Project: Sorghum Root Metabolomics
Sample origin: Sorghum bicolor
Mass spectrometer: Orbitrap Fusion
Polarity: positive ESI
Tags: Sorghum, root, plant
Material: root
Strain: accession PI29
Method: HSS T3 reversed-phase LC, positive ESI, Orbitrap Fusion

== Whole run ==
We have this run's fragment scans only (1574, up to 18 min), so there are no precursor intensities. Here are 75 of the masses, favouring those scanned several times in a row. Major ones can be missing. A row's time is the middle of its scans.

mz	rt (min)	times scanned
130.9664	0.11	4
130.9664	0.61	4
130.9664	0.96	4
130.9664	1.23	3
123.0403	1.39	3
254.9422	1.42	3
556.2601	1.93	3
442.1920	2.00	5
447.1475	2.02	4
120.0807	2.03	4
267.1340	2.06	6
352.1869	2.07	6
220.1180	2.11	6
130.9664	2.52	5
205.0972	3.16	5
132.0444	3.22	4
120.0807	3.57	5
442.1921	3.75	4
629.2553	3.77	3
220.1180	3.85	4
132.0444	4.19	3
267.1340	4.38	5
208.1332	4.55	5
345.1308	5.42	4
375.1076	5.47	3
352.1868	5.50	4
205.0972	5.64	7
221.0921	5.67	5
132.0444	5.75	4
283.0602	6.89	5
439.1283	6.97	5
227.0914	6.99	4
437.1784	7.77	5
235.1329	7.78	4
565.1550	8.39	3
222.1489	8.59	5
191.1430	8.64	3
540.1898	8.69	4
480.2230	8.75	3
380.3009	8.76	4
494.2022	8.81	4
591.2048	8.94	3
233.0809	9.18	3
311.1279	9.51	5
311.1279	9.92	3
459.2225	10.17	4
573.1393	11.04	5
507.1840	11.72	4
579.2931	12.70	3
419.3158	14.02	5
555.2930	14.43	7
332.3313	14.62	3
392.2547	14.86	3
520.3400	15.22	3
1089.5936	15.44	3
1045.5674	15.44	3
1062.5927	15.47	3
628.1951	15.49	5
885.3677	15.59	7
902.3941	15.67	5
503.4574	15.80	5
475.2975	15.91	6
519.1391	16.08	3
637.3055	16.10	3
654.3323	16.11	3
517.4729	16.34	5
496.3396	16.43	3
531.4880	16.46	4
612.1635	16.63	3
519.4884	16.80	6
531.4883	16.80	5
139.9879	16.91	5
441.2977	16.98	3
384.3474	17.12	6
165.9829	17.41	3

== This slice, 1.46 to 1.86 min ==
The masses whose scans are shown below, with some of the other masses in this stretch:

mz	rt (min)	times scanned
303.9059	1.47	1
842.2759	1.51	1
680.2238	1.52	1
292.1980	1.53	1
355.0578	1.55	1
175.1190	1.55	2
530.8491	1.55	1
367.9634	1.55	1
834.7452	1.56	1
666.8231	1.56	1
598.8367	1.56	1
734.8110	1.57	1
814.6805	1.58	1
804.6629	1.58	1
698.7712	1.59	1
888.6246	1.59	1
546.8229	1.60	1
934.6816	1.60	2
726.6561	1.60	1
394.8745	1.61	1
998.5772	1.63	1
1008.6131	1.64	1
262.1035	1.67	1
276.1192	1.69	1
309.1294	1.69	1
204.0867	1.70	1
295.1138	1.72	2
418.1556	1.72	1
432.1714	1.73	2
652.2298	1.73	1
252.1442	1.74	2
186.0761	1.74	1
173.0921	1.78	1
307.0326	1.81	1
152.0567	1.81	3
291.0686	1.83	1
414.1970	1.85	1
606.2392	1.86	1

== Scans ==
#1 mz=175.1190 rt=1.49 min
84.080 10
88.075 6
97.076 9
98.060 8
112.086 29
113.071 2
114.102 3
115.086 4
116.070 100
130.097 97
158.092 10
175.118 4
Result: Ion formula C6H15N4O2+; adduct and structure open. Confidence 1.00.
Peak assignments:
- 84.080: C5H10N+ (loss of CH5N3O2)
- 88.075: C4H10NO+ (loss of C2H5N3O)
- 97.076: C5H9N2+ (loss of CH6N2O2)
- 98.060: C5H8NO+ (loss of CH7N3O)
- 112.086: C5H10N3+ (loss of CH5NO2)
- 115.086: C5H11N2O+ (loss of CH4N2O)
- 116.070: C5H10NO2+ (loss of CH5N3)
- 130.097: C5H12N3O+ (loss of CH3NO)
- 158.092: C6H12N3O2+ (loss of NH3)
- 175.118: C6H15N4O2+ precursor

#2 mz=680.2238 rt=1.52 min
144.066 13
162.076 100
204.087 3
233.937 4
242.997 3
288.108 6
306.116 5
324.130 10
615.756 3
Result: Ion formula probably C24H42NO21+. Confidence 0.51.
Peak assignments:
- 144.066: C6H10NO3+
- 162.076: C6H12NO4+
- 306.116: C12H20NO8+

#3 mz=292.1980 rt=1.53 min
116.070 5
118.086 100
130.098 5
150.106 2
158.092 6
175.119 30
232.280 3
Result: Low-mass fragments fit 118.086 C5H12NO2+, 116.070 C5H10NO2+. No confident formula. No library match.

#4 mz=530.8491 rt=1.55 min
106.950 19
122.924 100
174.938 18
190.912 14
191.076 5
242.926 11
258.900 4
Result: Likely inorganic or metal-containing ion. Confidence 0.80.

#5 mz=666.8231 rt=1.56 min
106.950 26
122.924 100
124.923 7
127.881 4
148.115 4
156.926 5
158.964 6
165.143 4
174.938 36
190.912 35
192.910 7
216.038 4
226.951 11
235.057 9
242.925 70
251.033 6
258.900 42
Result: Likely inorganic or metal-containing ion. Confidence 0.80.

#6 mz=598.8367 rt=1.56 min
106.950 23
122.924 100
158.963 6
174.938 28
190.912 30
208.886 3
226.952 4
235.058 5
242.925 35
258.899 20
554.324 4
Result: Likely inorganic or metal-containing ion. Confidence 0.80.

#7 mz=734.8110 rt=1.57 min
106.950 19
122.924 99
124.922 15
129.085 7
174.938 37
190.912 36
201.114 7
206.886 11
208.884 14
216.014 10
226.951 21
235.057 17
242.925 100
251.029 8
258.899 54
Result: Likely salt cluster ion: C10O10F15Na4K2+. Confidence 0.88.

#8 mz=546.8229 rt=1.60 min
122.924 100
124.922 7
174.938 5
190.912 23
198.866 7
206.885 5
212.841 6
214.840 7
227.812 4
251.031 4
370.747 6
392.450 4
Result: Likely inorganic or metal-containing ion. Confidence 0.80.

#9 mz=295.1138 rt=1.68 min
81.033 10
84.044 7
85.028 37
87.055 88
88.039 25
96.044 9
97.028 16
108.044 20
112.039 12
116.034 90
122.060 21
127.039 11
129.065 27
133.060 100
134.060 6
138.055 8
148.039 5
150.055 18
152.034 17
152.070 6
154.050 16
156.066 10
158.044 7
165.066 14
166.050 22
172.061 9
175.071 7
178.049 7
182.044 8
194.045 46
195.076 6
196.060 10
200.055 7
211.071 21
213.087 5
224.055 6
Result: Likely formula C10H18N2O8 ([M+H]+, ion C10H19N2O8+). Confidence 0.99.
Peak assignments:
- 81.033: C5H5O+
- 84.044: C4H6NO+
- 85.028: C4H5O2+
- 87.055: C3H7N2O+
- 88.039: C3H6NO2+
- 96.044: C5H6NO+
- 97.028: C5H5O2+
- 108.044: C6H6NO+
- 112.039: C5H6NO2+
- 116.034: C4H6NO3+
- 122.060: C7H8NO+
- 127.039: C6H7O3+
- 129.065: C5H9N2O2+
- 133.060: C4H9N2O3+
- 134.060: C8H8NO+
- 138.055: C7H8NO2+
- 148.039: C8H6NO2+
- 150.055: C8H8NO2+
- 152.034: C7H6NO3+
- 152.070: C8H10NO2+
- 154.050: C7H8NO3+
- 156.066: C7H10NO3+
- 158.044: C6H8NO4+
- 165.066: C8H9N2O2+
- 166.050: C8H8NO3+
- 172.061: C7H10NO4+
- 175.071: C6H11N2O4+
- 178.049: C9H8NO3+
- 182.044: C8H8NO4+
- 194.045: C9H8NO4+
- 195.076: C9H11N2O3+
- 196.060: C9H10NO4+
- 200.055: C8H10NO5+
- 211.071: C9H11N2O4+
- 213.087: C9H13N2O4+
- 224.055: C10H10NO5+
Structure candidates for C10H18N2O8 [M+H]+, most likely first:
- NC(=O)CC(NC1OC(CO)C(O)C(O)C1O)C(=O)O (0.14)
- none of these (0.86)

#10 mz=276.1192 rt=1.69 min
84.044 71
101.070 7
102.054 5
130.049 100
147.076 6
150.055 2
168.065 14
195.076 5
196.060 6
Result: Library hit: gamma-Glutamylglutamine; C10H17N3O6; [M+H]+; C(CC(N)=O)C(NC(=O)CCC(N)C(=O)O)C(=O)O.
Peak assignments:
- 84.044: C4H6NO+
- 101.070: C4H9N2O+
- 130.049: C5H8NO3+
- 147.076: C5H11N2O3+
- 150.055: C8H8NO2+
- 168.065: C8H10NO3+
- 196.060: C9H10NO4+

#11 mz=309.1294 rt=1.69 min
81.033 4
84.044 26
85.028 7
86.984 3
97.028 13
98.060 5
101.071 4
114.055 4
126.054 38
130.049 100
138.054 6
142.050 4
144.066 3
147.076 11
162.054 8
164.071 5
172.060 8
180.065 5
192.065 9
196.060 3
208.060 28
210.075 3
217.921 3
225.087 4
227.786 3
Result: Likely formula C11H20N2O8 ([M+H]+, ion C11H21N2O8+). Confidence 0.96.
Peak assignments:
- 81.033: C5H5O+
- 84.044: C4H6NO+
- 85.028: C4H5O2+
- 97.028: C5H5O2+
- 98.060: C5H8NO+
- 101.071: C4H9N2O+
- 126.054: C6H8NO2+
- 130.049: C5H8NO3+
- 138.054: C7H8NO2+
- 147.076: C5H11N2O3+
- 162.054: C9H8NO2+
- 164.071: C9H10NO2+
- 172.060: C7H10NO4+
- 180.065: C9H10NO3+
- 192.065: C10H10NO3+
- 208.060: C10H10NO4+
Structure candidates for C11H20N2O8 [M+H]+, most likely first:
- NC(=O)CCC(NCC1(O)OCC(O)C(O)C1O)C(=O)O (0.12)
- NC(=O)CCC(NCC(=O)C(O)C(O)C(O)CO)C(=O)O (0.10)
- NC(=O)CCC(NC(C=O)C(O)C(O)C(O)CO)C(=O)O (in silico) (0.09)
- NC(=O)CCC(NC1OC(CO)C(O)C(O)C1O)C(=O)O (0.05)
- none of these (0.64)

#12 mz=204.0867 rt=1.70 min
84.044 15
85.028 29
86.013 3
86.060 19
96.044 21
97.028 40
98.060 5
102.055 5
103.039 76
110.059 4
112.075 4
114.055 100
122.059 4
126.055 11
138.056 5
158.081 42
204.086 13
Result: Ion formula C8H14NO5+; adduct and structure open. Confidence 1.00.
Peak assignments:
- 84.044: C4H6NO+
- 85.028: C4H5O2+
- 86.060: C4H8NO+
- 96.044: C5H6NO+
- 97.028: C5H5O2+
- 98.060: C5H8NO+
- 102.055: C4H8NO2+
- 103.039: C4H7O3+
- 110.059: C6H8NO+ (loss of C2H6O4)
- 114.055: C5H8NO2+ (loss of C3H6O3)
- 122.059: C7H8NO+
- 126.055: C6H8NO2+ (loss of C2H6O3)
- 158.081: C7H12NO3+ (loss of CH2O2)
- 204.086: C8H14NO5+ precursor

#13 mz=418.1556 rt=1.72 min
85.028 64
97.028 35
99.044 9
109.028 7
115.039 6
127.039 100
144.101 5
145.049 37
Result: Low-mass fragments fit 145.049 C6H9O4+, 127.039 C6H7O3+, 115.039 C5H7O3+, 109.028 C6H5O2+, 99.044 C5H7O2+, 97.028 C5H5O2+, 85.028 C4H5O2+. No confident formula. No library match.

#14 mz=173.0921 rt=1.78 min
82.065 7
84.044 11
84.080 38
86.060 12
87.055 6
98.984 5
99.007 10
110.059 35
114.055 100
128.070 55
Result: Tentatively 4-amino-4-oxo-2-(prop-2-enylamino)butanoic acid, C=CCNC(CC(N)=O)C(=O)O (C7H12N2O3, [M+H]+). Confidence 0.67.
Peak assignments:
- 82.065: C5H8N+ (loss of C2H5NO3)
- 84.044: C4H6NO+ (loss of C3H7NO2)
- 84.080: C5H10N+ (loss of C2H3NO3)
- 86.060: C4H8NO+ (loss of C3H5NO2)
- 87.055: C3H7N2O+ (loss of C4H6O2)
- 99.007: C4H3O3+ (loss of C3H10N2)
- 110.059: C6H8NO+ (loss of CH5NO2)
- 114.055: C5H8NO2+ (loss of C2H5NO)
- 128.070: C6H10NO2+ (loss of CH3NO)
Structure candidates for C7H12N2O3 [M+H]+, most likely first:
- 4-amino-4-oxo-2-(prop-2-enylamino)butanoic acid, C=CCNC(CC(N)=O)C(=O)O (0.67)
- none of these (0.33)

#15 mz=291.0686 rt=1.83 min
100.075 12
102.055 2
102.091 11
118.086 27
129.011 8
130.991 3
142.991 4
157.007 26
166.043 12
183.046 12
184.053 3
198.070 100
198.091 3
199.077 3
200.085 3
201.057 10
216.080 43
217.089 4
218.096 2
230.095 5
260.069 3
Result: Low-mass fragments fit 100.075 C5H10NO+. No confident formula. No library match.

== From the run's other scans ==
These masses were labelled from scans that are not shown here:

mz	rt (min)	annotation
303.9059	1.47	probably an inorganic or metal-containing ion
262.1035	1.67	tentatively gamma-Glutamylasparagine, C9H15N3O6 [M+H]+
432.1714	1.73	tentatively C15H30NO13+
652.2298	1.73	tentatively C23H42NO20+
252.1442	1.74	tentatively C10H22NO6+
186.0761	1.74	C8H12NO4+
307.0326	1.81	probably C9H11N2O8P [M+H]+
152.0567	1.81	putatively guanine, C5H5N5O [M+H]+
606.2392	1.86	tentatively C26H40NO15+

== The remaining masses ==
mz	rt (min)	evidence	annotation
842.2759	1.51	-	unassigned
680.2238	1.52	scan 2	tentatively C24H42NO21+
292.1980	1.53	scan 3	unassigned
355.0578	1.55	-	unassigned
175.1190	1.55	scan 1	C6H15N4O2+
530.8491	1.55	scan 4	probably an inorganic or metal-containing ion
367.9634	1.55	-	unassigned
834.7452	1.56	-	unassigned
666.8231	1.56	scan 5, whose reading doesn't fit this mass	unassigned
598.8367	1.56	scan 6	probably an inorganic or metal-containing ion
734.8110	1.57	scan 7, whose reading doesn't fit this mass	unassigned
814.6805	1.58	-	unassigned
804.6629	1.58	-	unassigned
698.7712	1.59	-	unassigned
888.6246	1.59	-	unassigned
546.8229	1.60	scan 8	probably an inorganic or metal-containing ion
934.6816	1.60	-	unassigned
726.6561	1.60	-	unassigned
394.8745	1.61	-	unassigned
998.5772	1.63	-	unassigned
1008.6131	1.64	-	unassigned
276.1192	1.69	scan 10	putatively gamma-Glutamylglutamine, C10H17N3O6 [M+H]+
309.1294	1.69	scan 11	probably C11H20N2O8 [M+H]+
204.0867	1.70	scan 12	C8H14NO5+
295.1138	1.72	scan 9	probably C10H18N2O8 [M+H]+
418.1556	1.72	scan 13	unassigned
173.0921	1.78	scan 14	tentatively 4-amino-4-oxo-2-(prop-2-enylamino)butanoic acid, C7H12N2O3 [M+H]+
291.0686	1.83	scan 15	unassigned
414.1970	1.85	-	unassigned